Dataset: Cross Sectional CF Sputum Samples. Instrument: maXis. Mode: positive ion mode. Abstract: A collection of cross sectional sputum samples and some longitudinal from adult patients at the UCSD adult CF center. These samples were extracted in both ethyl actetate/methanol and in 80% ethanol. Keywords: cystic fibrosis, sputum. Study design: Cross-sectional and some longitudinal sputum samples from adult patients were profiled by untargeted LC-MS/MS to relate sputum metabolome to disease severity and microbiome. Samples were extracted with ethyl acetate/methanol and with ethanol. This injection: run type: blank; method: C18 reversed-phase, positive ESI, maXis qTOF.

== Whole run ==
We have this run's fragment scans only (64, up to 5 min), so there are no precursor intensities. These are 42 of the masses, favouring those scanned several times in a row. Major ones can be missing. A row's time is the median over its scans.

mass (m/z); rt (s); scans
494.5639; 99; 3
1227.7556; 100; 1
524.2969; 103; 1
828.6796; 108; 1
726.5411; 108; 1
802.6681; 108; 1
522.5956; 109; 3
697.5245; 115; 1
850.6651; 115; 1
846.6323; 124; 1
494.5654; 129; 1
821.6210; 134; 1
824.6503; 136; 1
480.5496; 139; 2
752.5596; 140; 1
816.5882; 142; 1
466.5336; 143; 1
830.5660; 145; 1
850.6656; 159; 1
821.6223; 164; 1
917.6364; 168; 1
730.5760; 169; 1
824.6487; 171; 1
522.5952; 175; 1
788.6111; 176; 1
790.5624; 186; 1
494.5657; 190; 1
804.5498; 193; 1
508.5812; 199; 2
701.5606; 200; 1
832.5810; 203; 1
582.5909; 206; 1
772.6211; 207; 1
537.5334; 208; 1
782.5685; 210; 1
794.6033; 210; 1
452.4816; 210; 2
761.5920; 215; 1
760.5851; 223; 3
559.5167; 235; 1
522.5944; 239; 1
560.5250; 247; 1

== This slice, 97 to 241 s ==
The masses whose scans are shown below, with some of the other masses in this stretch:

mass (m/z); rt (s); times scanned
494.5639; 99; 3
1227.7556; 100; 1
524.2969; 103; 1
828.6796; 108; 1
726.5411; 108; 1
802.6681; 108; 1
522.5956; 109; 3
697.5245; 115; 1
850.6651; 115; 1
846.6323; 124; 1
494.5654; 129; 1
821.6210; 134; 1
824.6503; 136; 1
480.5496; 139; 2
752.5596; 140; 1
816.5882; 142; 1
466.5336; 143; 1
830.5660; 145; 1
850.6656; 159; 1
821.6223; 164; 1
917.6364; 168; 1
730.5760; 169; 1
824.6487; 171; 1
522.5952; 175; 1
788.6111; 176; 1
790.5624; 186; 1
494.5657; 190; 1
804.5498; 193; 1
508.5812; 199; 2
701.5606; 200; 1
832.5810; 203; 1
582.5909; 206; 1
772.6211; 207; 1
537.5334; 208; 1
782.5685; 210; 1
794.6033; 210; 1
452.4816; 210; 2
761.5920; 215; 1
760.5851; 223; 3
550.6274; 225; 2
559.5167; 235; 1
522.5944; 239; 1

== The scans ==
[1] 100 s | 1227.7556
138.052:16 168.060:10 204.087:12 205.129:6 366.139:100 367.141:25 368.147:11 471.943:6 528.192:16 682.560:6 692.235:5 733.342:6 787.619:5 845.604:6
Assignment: Ion C60H111N2O23+, likely [M+H]+ of C60H110N2O23; structure open. (p = 0.77).
Structure candidates for C60H110N2O23 [M+H]+, most likely first:
- GA1 d18:1/16:0, CCCCCCCCCCCCCC=CC(O)C(COC1OC(CO)C(OC2OC(CO)C(OC3OC(CO)C(O)C(OC4OC(CO)C(O)C(O)C4O)C3NC(C)=O)C(O)C2O)C(O)C1O)NC(=O)CCCCCCCCCCCCCCC (9%)
- Gb4Cer d18:1/16:0, CCCCCCCCCCCCCC=CC(O)C(COC1OC(CO)C(OC2OC(CO)C(OC3OC(CO)C(O)C(OC4OC(CO)C(O)C(O)C4NC(C)=O)C3O)C(O)C2O)C(O)C1O)NC(=O)CCCCCCCCCCCCCCC (9%)
- GA1 d18:0/32:6, CCCCCCCCCC=CCCCCC(=O)NC(COC1OC(CO)C(OC2OC(CO)C(OC3OC(CO)C(O)C(OC4OC(CO)C(O)C(O)C4O)C3NC(C)=O)C(O)C2O)C(O)C1O)C(O)CCCCCCCCCCCCCCC (6%)
- GA1 d18:0/28:5, CCCCCCC=CCCCCCCCC(=O)NC(COC1OC(CO)C(OC2OC(CO)C(OC3OC(CO)C(O)C(OC4OC(CO)C(O)C(O)C4O)C3NC(C)=O)C(O)C2O)C(O)C1O)C(O)CCCCCCCCCCCCCCC (5%)
- GA1 d20:0/14:1, CCCCC=CCCCCCCCC(=O)NC(COC1OC(CO)C(OC2OC(CO)C(OC3OC(CO)C(O)C(OC4OC(CO)C(O)C(O)C4O)C3NC(C)=O)C(O)C2O)C(O)C1O)C(O)CCCCCCCCCCCCCCCCC (4%)
- none of these (67%)
Peak formulas, by exact mass:
- 204.087: C8H14NO5+
- 366.139: C14H24NO10+
- 368.147: C21H22NO5+
- 733.342: C26H57N2O21+
- 787.619: C47H83N2O7+
- 845.604: C45H85N2O12+

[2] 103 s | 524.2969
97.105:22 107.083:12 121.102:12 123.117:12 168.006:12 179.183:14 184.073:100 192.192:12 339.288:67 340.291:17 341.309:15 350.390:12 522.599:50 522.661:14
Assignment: A weak lead: LPS 18:1, C24H46NO9P, [M+H]+.

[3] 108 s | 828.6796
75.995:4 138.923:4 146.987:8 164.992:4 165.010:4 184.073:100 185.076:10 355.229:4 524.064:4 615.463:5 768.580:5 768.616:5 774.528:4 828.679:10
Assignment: A weak lead: PC O-40:2, C48H94NO7P, [M+H]+. (p = 0.64)

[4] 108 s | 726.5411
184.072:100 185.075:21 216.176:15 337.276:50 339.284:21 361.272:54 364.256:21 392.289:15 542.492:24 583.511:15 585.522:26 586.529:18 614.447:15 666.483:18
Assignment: Ion formula probably C41H77NO7P+. (p = 0.57).
Peak formulas, by exact mass:
- 216.176: C15H22N+
- 361.272: C23H37O3+
- 392.289: C24H40O4+•
- 542.492: C36H64NO2+
- 583.511: C39H67O3+
- 585.522: C39H69O3+
- 586.529: C35H73NO3P+
- 614.447: C38H63O4P+•
- 666.483: C38H69NO6P+ (loss of C3H8O)

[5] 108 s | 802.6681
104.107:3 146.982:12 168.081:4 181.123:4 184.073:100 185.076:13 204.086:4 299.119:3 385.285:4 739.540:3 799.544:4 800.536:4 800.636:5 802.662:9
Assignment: Ion C46H93NO7P+, likely [M+H]+ of C46H92NO7P; structure open. (p = 0.74). Class: Glycerophospholipids.
Peak formulas, by exact mass:
- 168.081: C12H10N+
- 802.662: C46H93NO7P+ (precursor)

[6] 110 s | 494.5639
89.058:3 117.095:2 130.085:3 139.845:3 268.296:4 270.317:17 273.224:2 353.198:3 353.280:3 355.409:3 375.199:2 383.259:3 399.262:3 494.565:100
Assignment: Ion formula probably C34H72N+.

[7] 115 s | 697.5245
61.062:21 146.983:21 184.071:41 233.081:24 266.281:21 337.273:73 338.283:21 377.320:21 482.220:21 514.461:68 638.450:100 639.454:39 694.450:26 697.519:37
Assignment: A weak lead: SM 32:1;O2, C37H75N2O6P, [M+Na]+.

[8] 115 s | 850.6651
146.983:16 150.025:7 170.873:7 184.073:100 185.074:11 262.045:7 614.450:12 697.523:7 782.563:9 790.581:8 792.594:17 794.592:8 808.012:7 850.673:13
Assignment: Ion formula probably C48H94NNaO7P+. Another ion of the same compound would help confirm this. (p = 0.59).
Peak formulas, by exact mass:
- 146.983: C2H5NaO4P+
- 262.045: C7H14NNaO6P+
- 614.450: C32H66NNaO6P+
- 850.673: C48H94NNaO7P+ (precursor)

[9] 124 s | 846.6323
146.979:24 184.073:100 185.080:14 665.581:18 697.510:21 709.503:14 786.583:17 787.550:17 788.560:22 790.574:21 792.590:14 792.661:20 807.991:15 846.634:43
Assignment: Ion formula probably C48H90NNaO7P+. The call may need more than this one scan.

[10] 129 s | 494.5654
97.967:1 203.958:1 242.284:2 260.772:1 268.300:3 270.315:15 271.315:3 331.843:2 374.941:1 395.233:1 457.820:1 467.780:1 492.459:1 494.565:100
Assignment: Tentatively Dihexadecyldimethylammonium, CCCCCCCCCCCCCCCC[N+](C)(C)CCCCCCCCCCCCCCCC or a related isomer (C34H72N, [M]+). (p = 0.64).
Structure candidates for C34H72N [M]+, most likely first:
- Dihexadecyldimethylammonium, CCCCCCCCCCCCCCCC[N+](C)(C)CCCCCCCCCCCCCCCC (21%)
- none of these (79%)
Peak formulas, by exact mass:
- 242.284: C16H36N+
- 268.300: C18H38N+
- 270.315: C18H40N+
- 494.565: C34H72N+ (precursor)

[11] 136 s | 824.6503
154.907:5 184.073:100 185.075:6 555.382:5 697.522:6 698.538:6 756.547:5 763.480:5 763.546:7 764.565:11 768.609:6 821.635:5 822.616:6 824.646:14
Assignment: Ion C48H91NO7P+, likely [M+H]+ of C48H90NO7P; structure open. (p = 0.74). Class: Glycerophospholipids.
Peak formulas, by exact mass:
- 555.382: C31H56O6P+
- 824.646: C48H91NO7P+ (precursor)

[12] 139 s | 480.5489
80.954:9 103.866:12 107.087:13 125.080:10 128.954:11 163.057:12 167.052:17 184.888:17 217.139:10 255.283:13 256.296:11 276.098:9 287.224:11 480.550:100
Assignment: Ion formula probably C33H70N+. This scan alone may not settle the call.

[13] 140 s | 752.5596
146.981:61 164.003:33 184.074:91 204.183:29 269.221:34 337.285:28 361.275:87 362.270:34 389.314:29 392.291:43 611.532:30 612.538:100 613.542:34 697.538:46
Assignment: Ion formula probably C43H79NO7P+. (p = 0.81). Class: Glycerophospholipids.
Peak formulas, by exact mass:
- 337.285: C18H42O3P+
- 361.275: C23H37O3+
- 362.270: C22H36NO3+
- 392.291: C20H43NO4P+
- 612.538: C40H70NO3+
- 697.538: C40H76NO6P+•

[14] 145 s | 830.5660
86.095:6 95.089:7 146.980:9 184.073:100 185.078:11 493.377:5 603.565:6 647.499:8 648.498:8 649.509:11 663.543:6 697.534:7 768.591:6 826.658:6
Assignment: Ion C48H81NO8P+, likely [M+H]+ of C48H80NO8P; structure open. (p = 0.74)

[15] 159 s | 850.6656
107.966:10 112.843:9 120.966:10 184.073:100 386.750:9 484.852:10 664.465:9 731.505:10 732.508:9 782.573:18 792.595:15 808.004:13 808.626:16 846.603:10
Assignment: Likely the lipid PC O-42:5 (C50H92NO7P, [M+H]+). (p = 0.74).
Peak formulas, by exact mass:
- 664.465: C38H67NO6P+
- 792.595: C46H83NO7P+ (loss of C4H10)
- 808.626: C47H87NO7P+ (loss of C3H6)

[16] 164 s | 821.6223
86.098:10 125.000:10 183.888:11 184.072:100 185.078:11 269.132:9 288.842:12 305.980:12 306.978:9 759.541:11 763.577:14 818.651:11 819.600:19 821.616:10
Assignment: Ion formula probably C48H87NO7P+. What was isolated is the M+1 isotope of that ion.

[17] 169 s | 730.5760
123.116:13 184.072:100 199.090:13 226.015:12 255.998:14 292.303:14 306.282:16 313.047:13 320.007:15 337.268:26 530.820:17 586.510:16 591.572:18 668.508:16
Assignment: Level 4: C41H81NO7P+.
Peak formulas, by exact mass:
- 123.116: C9H15+
- 591.572: C39H75O3+

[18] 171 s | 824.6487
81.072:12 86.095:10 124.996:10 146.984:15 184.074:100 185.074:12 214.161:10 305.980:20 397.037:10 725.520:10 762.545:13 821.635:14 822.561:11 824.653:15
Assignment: Likely the lipid PC O-40:4 (C48H90NO7P, [M+H]+). (p = 0.74).
Peak formulas, by exact mass:
- 146.984: C4H4O4P+
- 824.653: C48H91NO7P+ (precursor)

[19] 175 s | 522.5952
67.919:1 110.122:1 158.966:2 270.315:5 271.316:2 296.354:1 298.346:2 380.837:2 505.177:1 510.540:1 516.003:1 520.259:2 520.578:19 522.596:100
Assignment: Ion formula probably C36H76N+.

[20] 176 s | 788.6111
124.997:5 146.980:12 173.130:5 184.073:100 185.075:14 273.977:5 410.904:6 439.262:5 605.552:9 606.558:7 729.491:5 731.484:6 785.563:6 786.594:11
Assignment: Ion C44H87NO8P+, likely [M+H]+ of C44H86NO8P; structure open. (p = 0.81). Class: Glycerophospholipids.
Peak formulas, by exact mass:
- 605.552: C39H73O4+

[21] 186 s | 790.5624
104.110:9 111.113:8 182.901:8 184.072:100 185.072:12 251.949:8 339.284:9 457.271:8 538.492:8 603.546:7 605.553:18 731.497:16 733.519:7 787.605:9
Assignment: Ion formula probably C42H81NO10P+. (p = 0.57). Class: Glycerophospholipids.
Peak formulas, by exact mass:
- 457.271: C24H42O6P+
- 603.546: C36H76O4P+
- 605.553: C39H73O4+

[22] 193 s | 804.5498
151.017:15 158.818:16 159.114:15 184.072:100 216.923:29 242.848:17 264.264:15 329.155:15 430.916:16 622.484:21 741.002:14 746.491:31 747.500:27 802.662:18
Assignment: Ion C46H79NO8P+, likely [M+H]+ of C46H78NO8P; structure open.

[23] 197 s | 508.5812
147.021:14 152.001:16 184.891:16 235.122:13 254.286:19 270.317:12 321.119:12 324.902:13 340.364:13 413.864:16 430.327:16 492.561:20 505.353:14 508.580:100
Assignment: Ion formula probably C35H74N+. Much of the strong signal is not assigned to this ion.

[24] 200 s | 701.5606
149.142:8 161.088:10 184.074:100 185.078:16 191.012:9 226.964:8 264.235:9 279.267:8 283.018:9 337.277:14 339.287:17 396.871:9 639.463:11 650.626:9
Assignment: Ion formula probably C39H78N2O6P+. (p = 0.74).
Peak formulas, by exact mass:
- 279.267: C19H35O+
- 339.287: C21H39O3+

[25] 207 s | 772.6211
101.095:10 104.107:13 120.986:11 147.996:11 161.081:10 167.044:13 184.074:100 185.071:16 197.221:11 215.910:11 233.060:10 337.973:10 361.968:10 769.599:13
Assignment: Lipid: PC O-36:2 (C44H86NO7P, [M+H]+). Sum composition; the individual chains are not resolved.
Peak formulas, by exact mass:
- 104.107: C5H14NO+
- 161.081: C7H13O4+

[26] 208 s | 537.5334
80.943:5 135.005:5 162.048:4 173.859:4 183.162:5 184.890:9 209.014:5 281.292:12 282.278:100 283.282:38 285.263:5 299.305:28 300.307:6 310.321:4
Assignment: Ion formula probably C34H69N2O2+. This scan alone may not settle the call. (p = 0.72).
Structure candidates for C34H68N2O2 [M+H]+, most likely first:
- N-[2-(hexadecanoylamino)ethyl]hexadecanamide, CCCCCCCCCCCCCCCC(=O)NCCNC(=O)CCCCCCCCCCCCCCC (24%)
- none of these (76%)
Peak formulas, by exact mass:
- 282.278: C18H36NO+
- 299.305: C18H39N2O+

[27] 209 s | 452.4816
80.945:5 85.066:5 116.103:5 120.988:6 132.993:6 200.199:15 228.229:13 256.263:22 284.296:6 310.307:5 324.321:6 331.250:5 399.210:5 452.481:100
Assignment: Ion formula probably C30H62NO+.

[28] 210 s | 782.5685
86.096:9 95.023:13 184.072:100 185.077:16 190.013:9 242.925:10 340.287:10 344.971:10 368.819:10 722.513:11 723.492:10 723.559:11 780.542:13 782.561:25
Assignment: Ion formula probably C44H81NO8P+. (p = 0.64).
Peak formulas, by exact mass:
- 86.096: C5H12N+
- 340.287: C20H38NO3+
- 722.513: C41H73NO7P+ (loss of C3H8O)
- 723.492: C41H72O8P+ (loss of C3H9N)
- 723.559: C42H78NO6P+•
- 782.561: C44H81NO8P+ (precursor)

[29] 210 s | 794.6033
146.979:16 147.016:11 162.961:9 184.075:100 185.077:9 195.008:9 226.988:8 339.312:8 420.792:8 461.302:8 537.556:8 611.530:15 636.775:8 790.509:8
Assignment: Comes out with scan 25, and the two masses fit one molecule, C44H86NO7P, as [M+H]+ there and [M+Na]+ here. Going by this scan only: Ion C46H85NO7P+, likely [M+H]+ of C46H84NO7P; structure open. (p = 0.74).
Peak formulas, by exact mass:
- 461.302: C24H46O6P+

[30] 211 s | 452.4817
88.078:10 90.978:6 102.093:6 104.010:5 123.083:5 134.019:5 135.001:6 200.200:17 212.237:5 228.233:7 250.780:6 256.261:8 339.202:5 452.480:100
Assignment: Ion formula probably C30H62NO+.

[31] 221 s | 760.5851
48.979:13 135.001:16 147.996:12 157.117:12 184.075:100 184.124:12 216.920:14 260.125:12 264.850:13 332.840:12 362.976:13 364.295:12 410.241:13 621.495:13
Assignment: [M+H]+ of PC 34:1, C42H82NO8P (rule-based lipid annotation). Only the total of carbons and double bonds is known.
Peak formulas, by exact mass:
- 260.125: C8H23NO6P+
- 364.295: C19H43NO3P+

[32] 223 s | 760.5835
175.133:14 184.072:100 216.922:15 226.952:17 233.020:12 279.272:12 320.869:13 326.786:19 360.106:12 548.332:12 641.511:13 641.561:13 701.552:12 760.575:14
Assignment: Likely the lipid PC 34:1 (C42H82NO8P, [M+H]+).

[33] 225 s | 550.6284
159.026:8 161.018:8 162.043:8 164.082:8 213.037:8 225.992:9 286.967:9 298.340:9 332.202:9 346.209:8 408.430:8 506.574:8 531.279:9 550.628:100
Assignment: Ion formula probably C38H80N+.

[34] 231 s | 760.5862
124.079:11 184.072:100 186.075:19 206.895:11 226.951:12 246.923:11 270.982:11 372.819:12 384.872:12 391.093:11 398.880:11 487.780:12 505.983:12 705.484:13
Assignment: Ion formula probably C42H83NO8P+.

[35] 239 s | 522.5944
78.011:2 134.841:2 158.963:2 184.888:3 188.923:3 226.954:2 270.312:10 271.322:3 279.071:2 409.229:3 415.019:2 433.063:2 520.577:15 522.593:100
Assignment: Ion formula probably C36H76N+.

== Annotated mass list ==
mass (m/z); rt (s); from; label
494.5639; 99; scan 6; tentatively C34H72N+
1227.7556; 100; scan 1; probably C60H110N2O23 [M+H]+
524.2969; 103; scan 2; tentatively LPS 18:1, C24H46NO9P [M+H]+
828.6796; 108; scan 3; tentatively PC O-40:2, C48H94NO7P [M+H]+
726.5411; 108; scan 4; tentatively C41H77NO7P+
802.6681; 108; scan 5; probably C46H92NO7P [M+H]+
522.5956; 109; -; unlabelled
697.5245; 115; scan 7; tentatively SM 32:1;O2, C37H75N2O6P [M+Na]+
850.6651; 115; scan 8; tentatively C48H94NNaO7P+
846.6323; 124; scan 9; tentatively C48H90NNaO7P+
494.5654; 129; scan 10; tentatively Dihexadecyldimethylammonium or an isomer, C34H72N [M]+, usually a lab contaminant
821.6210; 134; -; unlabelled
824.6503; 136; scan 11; probably C48H90NO7P [M+H]+
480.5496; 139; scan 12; tentatively C33H70N+
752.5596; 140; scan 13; tentatively C43H79NO7P+
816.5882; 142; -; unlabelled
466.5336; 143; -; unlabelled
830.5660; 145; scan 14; probably C48H80NO8P [M+H]+
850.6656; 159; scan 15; likely PC O-42:5, C50H92NO7P [M+H]+
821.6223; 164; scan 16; perhaps an isotope peak of C48H87NO7P+
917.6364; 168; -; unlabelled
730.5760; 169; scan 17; C41H81NO7P+
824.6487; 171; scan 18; likely PC O-40:4, C48H90NO7P [M+H]+
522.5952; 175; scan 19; tentatively C36H76N+
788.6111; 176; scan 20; probably C44H86NO8P [M+H]+
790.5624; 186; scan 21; tentatively C42H81NO10P+
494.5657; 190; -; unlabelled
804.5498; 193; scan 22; probably C46H78NO8P [M+H]+
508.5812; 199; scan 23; tentatively C35H74N+ (the spectrum may be mixed)
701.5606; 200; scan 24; tentatively C39H78N2O6P+
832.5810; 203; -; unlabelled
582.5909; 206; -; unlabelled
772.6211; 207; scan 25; PC O-36:2, C44H86NO7P [M+H]+
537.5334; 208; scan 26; tentatively C34H69N2O2+
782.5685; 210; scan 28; tentatively C44H81NO8P+
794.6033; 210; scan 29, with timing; probably C46H84NO7P [M+H]+, though it may just be [M+Na]+ of the molecule that gives 772.6211 (PC O-36:2)
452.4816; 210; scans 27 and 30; tentatively C30H62NO+
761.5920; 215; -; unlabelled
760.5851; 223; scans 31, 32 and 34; PC 34:1, C42H82NO8P [M+H]+
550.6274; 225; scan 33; tentatively C38H80N+
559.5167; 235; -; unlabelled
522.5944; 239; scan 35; tentatively C36H76N+